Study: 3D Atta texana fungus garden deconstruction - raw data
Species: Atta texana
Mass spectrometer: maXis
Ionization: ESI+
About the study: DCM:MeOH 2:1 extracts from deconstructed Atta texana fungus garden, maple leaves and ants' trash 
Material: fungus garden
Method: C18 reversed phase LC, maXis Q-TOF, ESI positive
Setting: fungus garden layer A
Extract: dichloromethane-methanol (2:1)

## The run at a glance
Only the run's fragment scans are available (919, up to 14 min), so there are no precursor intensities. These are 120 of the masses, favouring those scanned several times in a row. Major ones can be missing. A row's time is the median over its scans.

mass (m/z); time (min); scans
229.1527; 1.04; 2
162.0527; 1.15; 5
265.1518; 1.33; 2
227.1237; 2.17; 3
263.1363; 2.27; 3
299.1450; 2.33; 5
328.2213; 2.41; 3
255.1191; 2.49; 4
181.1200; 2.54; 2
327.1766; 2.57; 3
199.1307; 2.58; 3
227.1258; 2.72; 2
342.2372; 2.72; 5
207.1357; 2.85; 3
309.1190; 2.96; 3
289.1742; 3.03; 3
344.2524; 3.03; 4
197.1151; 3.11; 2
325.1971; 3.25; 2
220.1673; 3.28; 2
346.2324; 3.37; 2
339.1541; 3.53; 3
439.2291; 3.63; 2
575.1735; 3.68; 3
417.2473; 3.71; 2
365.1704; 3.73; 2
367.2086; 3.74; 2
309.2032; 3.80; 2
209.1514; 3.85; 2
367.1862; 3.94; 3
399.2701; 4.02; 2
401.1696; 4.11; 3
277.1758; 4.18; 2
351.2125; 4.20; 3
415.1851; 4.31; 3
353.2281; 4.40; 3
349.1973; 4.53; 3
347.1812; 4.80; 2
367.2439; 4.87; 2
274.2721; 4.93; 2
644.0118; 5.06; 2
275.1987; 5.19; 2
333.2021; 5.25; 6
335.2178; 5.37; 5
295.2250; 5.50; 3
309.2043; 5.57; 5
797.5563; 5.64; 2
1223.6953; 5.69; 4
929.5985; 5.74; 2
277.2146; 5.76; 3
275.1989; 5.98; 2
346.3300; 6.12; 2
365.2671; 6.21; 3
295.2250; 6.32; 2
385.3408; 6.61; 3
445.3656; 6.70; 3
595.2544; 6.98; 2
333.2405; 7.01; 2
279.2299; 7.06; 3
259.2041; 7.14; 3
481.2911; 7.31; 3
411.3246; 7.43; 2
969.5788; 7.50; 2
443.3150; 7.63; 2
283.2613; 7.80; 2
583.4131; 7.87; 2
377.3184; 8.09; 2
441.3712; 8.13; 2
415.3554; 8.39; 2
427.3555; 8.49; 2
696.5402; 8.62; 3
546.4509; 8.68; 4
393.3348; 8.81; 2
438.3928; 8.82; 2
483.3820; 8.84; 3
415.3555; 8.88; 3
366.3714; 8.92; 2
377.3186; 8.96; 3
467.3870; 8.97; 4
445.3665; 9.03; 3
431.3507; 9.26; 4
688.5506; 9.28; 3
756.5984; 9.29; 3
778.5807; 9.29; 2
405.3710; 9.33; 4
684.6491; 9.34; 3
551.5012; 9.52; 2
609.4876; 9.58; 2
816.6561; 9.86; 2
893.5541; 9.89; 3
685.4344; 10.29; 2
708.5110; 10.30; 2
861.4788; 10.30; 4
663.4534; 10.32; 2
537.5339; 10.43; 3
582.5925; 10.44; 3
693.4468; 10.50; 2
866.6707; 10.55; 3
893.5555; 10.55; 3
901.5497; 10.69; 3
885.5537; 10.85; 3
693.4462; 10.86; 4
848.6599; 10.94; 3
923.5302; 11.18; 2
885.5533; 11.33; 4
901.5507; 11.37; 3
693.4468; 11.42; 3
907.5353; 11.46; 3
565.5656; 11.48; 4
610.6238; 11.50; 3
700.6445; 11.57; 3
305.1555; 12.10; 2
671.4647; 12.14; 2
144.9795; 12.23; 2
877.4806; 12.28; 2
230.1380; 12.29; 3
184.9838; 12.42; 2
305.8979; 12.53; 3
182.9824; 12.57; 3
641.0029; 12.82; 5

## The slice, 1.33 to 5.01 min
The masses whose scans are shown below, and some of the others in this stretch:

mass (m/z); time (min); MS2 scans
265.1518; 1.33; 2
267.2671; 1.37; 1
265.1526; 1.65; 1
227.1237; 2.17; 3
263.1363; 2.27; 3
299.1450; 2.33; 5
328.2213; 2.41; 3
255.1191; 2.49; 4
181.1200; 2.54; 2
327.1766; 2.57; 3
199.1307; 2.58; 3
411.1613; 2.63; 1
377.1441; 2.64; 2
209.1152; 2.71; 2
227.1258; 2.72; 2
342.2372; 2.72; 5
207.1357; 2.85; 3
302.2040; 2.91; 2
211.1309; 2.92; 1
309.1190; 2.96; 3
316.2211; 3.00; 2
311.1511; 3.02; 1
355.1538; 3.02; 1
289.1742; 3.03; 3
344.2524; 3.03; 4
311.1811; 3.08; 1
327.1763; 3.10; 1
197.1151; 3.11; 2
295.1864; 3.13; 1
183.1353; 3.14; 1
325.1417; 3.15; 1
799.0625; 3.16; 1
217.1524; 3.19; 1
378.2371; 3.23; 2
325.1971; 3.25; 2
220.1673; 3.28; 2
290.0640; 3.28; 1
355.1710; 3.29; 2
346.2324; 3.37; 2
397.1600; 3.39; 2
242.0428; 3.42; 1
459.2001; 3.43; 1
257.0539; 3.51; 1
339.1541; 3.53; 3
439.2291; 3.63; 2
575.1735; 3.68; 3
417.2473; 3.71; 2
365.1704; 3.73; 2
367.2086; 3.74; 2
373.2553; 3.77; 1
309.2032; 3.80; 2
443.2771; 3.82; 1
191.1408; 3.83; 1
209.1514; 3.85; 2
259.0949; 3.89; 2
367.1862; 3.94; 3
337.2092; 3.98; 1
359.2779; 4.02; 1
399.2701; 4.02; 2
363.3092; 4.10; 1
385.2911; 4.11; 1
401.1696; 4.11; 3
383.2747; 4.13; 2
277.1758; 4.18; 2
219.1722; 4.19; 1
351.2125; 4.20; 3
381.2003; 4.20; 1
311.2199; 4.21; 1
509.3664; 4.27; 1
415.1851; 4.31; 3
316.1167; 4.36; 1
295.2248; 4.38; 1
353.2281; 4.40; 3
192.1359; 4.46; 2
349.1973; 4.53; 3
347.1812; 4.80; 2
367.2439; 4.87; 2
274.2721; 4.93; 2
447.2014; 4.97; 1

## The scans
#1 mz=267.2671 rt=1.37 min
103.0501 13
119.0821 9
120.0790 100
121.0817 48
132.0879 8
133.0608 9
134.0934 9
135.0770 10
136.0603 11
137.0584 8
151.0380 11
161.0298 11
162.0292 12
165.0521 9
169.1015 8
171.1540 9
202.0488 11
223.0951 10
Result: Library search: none. No formula scored well.

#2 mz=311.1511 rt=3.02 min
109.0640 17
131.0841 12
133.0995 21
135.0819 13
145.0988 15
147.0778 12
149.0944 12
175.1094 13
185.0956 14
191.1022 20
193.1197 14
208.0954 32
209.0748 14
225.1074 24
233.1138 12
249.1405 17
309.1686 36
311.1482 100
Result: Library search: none. No formula scored well.

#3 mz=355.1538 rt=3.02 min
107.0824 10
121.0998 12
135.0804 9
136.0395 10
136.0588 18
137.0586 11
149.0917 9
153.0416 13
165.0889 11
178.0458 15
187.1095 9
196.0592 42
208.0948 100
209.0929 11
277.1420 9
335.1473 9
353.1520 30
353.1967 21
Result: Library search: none. No formula scored well. Small ions: 149.0917 C5H13N2O3+, 135.0804 C9H11O+.

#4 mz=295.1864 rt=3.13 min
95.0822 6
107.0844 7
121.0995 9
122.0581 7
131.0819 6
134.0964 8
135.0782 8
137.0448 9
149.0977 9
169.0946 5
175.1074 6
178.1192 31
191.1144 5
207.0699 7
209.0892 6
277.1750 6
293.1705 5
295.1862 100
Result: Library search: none. Candidate ion formulas, none certain: C12H27N2O6+, score 0.54. Top candidate: [M+H]+ of C12H26N2O6. If C12H27N2O6+: fragments: 277.1750 C12H25N2O5+, 175.1074 C7H15N2O3+, 137.0448 C4H9O5+, 134.0964 C9H12N+, 131.0819 C5H11N2O2+. Mass differences fit H2O to 277.1750.

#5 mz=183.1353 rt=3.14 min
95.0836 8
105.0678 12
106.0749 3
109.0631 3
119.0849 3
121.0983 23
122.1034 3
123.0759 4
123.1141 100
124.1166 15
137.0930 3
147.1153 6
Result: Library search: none. Candidate ion formulas, none certain: C9H20NaO2+, score 0.11. Mass differences fit C2H4O2 to 123.1141.

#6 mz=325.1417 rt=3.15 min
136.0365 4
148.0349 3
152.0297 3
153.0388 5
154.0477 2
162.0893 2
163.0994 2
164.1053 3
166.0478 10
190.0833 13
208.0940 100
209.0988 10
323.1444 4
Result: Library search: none. Candidate ion formulas, none certain: C12H25N2O6S+, score 0.12; C13H26O7P+, score 0.09.

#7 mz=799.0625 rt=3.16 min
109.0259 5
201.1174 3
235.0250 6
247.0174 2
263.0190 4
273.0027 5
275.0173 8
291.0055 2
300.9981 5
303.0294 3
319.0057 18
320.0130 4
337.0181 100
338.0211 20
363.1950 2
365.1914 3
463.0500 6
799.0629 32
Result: Ion C34H23O23+, likely [M+H]+ of C34H22O23; structure open. Confidence 0.82. Class: Tannins.
Annotated peaks:
- 799.0629 = precursor
- 463.0500 = C20H15O13+
- 337.0181 = C14H9O10+
- 275.0173 = C13H7O7+

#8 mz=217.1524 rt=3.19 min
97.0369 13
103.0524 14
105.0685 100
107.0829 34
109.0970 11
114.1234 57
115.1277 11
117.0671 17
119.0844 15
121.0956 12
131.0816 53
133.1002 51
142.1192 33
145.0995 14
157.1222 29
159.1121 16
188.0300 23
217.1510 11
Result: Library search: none. No formula scored well.

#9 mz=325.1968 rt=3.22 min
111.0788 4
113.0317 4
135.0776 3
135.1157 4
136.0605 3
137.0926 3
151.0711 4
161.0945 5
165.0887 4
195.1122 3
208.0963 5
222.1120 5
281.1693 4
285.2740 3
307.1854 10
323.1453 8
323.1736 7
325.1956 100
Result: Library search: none. No formula scored well. Mass differences fit H2O to 307.1854.

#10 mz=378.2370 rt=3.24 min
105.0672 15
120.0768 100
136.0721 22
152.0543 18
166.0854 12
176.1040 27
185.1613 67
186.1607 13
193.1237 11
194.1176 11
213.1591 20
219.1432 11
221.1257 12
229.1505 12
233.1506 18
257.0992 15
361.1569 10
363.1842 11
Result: Ion C20H32N3O4+, likely [M+H]+ of C20H31N3O4; structure open. This scan alone may not settle the call. Confidence 0.77.
Annotated peaks:
- 233.1506 = C10H21N2O4+ (C10H11N lost)
- 213.1591 = C11H21N2O2+ (C9H11NO2 lost)
- 194.1176 = C11H16NO2+ (C9H16N2O2 lost)
- 186.1607 = C9H20N3O+ (C11H12O3 lost)
- 166.0854 = C9H12NO2+
- 136.0721 = C3H10N3O3+
- 120.0768 = C3H10N3O2+
Candidates for C20H31N3O4 [M+H]+, with the chance of each:
- 18% Val-Ile-Phe, CCC(C)C(NC(=O)C(N)C(C)C)C(=O)NC(Cc1ccccc1)C(=O)O
- 17% Val-Leu-Phe, CC(C)CC(NC(=O)C(N)C(C)C)C(=O)NC(Cc1ccccc1)C(=O)O
- 6% Ile-Val-Phe, CCC(C)C(N)C(=O)NC(C(=O)NC(Cc1ccccc1)C(=O)O)C(C)C
- 4% Leu-Val-Phe, CC(C)CC(N)C(=O)NC(C(=O)NC(Cc1ccccc1)C(=O)O)C(C)C
- 55% none of these

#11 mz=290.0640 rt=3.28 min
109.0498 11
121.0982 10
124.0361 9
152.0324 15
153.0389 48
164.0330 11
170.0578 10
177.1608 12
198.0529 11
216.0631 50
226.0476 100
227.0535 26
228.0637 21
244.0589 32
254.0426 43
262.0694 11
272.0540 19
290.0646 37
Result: Tentatively 3-(5-carboxy-2-hydroxyanilino)-4-hydroxybenzoic acid, O=C(O)c1ccc(O)c(Nc2cc(C(=O)O)ccc2O)c1 or a related isomer (C14H11NO6, [M+H]+).

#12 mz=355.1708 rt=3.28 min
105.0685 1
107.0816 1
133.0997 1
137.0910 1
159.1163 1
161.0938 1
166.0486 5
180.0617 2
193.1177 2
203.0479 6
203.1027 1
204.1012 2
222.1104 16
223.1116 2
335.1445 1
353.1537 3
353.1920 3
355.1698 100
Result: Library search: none. No formula scored well. Mass differences fit C6H10O5 to 193.1177. Small ions: 159.1163 C12H15+, 107.0816 C3H11N2O2+.

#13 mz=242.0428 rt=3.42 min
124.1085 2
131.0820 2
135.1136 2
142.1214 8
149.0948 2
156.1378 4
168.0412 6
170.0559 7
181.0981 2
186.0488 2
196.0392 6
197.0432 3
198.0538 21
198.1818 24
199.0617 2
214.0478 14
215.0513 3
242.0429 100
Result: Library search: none. No formula scored well. Mass differences fit CO to 214.0478, CO2 to 198.0538.

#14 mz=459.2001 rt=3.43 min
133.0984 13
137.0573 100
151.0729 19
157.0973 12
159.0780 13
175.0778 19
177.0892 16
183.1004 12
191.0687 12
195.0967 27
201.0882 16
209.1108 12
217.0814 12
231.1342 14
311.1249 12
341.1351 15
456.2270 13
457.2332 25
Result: Best ion formula, uncertain: C25H31O8+. This ion alone may not settle the call. Much of the strong signal is not assigned to this ion.

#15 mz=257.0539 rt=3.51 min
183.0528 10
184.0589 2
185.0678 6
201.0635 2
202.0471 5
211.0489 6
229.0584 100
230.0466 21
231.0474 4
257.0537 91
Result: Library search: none. No formula scored well. Mass differences fit CO to 229.0584, C2H2O3 to 183.0528.

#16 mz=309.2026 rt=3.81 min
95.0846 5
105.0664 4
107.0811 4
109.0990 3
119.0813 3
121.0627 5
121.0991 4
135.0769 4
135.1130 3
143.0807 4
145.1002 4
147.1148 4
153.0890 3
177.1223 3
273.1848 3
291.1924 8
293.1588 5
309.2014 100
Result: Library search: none. No formula scored well. Mass differences fit H2O to 291.1924. Small ions: 135.1130 C5H15N2O2+, 119.0813 C4H11N2O2+, 107.0811 C3H11N2O2+, 95.0846 C7H11+.

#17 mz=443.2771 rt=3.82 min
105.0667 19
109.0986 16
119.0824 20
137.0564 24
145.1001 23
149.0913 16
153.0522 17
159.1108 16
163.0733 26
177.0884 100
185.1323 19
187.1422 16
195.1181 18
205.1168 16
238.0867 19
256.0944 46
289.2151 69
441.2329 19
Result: Best ion formula, uncertain: C27H39O5+. This scan alone may not settle the call. Much of the strong signal is not assigned to this ion.

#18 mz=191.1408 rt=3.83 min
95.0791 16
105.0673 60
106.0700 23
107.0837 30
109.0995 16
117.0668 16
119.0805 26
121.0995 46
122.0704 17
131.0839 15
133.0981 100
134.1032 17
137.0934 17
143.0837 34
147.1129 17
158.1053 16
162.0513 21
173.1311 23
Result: Best ion formula, uncertain: C11H20NaO+. This ion alone may not settle the call. Confidence 0.65.
Annotated peaks:
- 137.0934 = C7H14NaO+ (C4H6 lost)

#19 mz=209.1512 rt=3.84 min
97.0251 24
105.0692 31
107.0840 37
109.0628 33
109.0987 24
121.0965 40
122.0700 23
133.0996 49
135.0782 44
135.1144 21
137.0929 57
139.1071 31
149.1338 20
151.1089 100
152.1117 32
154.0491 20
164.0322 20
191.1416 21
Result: Best ion formula, uncertain: C11H22NaO2+. Confidence 0.73.
Annotated peaks:
- 151.1089 = C8H16NaO+ (C3H6O lost)
- 137.0929 = C7H14NaO+ (C4H8O lost)
- 135.0782 = C7H12NaO+ (C4H10O lost)
- 109.0628 = C5H10NaO+ (C6H12O lost)
- 97.0251 = C3H6NaO2+ (C8H16 lost)
Candidates for C11H22O2 [M+Na]+, with the chance of each:
- 10% Isobutyl heptanoate, CCCCCCC(=O)OCC(C)C
- 7% Heptyl butyrate, CCCCCCCOC(=O)CCC
- 83% none of these

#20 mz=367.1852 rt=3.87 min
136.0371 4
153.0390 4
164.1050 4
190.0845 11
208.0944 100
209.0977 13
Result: Ion C18H27N2O6+, likely [M+H]+ of C18H26N2O6; structure open. This scan alone may not settle the call. Confidence 0.76.
Annotated peaks:
- 153.0390 = C4H9O6+

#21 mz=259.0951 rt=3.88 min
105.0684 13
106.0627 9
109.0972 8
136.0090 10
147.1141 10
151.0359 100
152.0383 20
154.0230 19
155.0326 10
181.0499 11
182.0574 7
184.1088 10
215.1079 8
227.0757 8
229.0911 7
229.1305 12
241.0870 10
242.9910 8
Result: Best ion formula, uncertain: C15H15O4+. This scan alone may not settle the call. Much of the strong signal is not assigned to this ion.

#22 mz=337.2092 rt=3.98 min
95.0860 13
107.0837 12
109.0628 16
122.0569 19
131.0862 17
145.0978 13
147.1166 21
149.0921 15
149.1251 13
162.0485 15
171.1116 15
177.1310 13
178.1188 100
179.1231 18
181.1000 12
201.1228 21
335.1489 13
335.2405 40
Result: Best ion formula, uncertain: C16H30N2NaO4+. This scan alone may not settle the call. Confidence 0.81.
Annotated peaks:
- 201.1228 = C9H17N2O3+ (C7H13NaO lost)
- 181.1000 = C14H13+
- 149.0921 = C5H13N2O3+ (C11H17NaO lost)
- 147.1166 = C11H15+
- 131.0862 = C10H11+
- 122.0569 = C5H9NNaO+
- 109.0628 = C5H10NaO+
- 95.0860 = C7H11+

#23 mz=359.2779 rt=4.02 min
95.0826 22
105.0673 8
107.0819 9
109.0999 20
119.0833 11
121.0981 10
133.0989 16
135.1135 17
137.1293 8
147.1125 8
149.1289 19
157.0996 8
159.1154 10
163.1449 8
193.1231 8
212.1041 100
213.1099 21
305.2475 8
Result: The ion is C20H39O5+. This scan alone may not settle the call. Much of the strong signal is not assigned to this ion.

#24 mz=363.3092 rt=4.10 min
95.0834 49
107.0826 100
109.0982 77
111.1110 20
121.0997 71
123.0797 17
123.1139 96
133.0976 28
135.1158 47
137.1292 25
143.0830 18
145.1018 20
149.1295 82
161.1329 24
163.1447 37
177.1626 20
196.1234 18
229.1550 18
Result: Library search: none. No formula scored well. Small ions: 161.1329 C12H17+, 145.1018 C11H13+.

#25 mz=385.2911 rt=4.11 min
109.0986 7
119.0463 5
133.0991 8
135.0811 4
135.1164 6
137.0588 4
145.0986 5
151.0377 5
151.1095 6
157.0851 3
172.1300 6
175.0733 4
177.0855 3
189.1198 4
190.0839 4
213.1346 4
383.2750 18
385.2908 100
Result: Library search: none. No formula scored well. Small ions: 135.1164 C10H15+, 135.0811 C9H11O+.

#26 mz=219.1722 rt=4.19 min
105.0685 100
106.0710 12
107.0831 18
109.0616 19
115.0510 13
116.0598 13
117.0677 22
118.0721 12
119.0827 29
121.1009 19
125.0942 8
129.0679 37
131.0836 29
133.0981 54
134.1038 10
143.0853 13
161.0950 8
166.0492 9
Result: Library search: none. No formula scored well. Small ions: 121.1009 C9H13+.

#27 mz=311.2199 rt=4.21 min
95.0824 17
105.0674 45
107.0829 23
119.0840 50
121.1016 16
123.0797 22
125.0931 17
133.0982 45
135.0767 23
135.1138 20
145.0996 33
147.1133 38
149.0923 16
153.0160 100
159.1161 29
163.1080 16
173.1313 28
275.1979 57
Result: Best ion formula, uncertain: C18H31O4+. This ion alone may not settle the call. Much of the strong signal is not assigned to this ion.

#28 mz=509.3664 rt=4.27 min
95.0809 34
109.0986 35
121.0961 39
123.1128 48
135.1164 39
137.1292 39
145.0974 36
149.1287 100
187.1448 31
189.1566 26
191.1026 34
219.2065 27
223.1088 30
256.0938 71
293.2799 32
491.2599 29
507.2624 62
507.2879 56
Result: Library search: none. No formula scored well. Small ions: 145.0974 C6H13N2O2+, 135.1164 C10H15+.

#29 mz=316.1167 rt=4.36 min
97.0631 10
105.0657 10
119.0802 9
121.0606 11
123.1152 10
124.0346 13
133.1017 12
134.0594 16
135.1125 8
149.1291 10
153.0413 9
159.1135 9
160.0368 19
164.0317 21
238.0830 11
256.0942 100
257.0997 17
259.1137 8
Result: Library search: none. No formula scored well. Small ions: 135.1125 C5H15N2O2+, 133.1017 C10H13+, 105.0657 C3H9N2O2+.

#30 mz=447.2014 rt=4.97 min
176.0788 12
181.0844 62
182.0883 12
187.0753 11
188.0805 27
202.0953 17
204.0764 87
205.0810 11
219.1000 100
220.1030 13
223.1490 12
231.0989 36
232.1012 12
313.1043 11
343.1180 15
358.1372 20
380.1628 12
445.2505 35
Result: The ion is C24H31O8+.

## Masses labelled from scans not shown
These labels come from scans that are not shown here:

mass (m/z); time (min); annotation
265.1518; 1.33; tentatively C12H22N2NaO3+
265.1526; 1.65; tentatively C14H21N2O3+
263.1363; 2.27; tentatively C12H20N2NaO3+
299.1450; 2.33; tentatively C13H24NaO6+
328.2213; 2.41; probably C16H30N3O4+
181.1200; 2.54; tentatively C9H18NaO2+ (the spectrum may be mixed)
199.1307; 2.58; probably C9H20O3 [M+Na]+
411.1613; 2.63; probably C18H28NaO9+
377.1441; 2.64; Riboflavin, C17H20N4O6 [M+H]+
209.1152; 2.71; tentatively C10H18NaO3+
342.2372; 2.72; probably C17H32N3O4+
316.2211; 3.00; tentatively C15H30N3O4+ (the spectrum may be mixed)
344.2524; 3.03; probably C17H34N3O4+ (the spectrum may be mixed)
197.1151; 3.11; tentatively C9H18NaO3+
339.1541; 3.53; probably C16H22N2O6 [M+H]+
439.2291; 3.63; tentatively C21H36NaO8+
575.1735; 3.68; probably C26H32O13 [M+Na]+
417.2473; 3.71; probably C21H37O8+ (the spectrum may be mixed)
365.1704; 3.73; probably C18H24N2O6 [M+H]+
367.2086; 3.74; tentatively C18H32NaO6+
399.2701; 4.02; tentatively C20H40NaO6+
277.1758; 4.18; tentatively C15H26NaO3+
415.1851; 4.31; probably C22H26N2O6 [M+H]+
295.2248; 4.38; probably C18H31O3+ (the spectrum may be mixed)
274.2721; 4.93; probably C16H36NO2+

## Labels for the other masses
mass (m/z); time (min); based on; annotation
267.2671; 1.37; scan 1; no label
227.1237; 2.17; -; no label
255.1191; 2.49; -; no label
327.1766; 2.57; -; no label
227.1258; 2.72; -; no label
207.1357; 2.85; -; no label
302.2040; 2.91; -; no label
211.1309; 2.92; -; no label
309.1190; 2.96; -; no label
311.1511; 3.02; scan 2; no label
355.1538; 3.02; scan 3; no label
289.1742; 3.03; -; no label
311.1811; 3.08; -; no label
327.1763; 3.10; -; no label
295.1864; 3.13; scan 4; no label
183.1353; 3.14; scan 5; no label
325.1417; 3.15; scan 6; no label
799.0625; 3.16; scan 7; probably C34H22O23 [M+H]+
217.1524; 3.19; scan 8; no label
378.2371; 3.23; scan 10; probably C20H31N3O4 [M+H]+
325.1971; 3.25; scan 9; no label
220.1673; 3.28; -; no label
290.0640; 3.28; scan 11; tentatively 3-(5-carboxy-2-hydroxyanilino)-4-hydroxybenzoic acid or an isomer, C14H11NO6 [M+H]+
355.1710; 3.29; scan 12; no label
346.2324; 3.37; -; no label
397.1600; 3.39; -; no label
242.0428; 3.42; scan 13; no label
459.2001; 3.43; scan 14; tentatively C25H31O8+ (the spectrum may be mixed)
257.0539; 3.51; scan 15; no label
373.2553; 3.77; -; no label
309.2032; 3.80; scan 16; no label
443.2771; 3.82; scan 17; tentatively C27H39O5+ (the spectrum may be mixed)
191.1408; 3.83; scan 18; tentatively C11H20NaO+
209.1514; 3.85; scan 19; tentatively C11H22NaO2+
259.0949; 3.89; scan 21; tentatively C15H15O4+ (the spectrum may be mixed)
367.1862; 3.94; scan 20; probably C18H26N2O6 [M+H]+
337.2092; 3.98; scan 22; tentatively C16H30N2NaO4+
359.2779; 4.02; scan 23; probably C20H39O5+ (the spectrum may be mixed)
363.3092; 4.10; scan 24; no label
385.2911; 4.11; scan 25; no label
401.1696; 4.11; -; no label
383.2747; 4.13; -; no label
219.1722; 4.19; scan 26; no label
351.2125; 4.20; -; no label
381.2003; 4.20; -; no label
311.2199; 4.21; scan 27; tentatively C18H31O4+ (the spectrum may be mixed)
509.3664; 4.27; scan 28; no label
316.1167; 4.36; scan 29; no label
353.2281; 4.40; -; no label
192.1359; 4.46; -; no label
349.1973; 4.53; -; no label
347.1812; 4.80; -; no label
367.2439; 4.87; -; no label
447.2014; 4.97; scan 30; probably C24H31O8+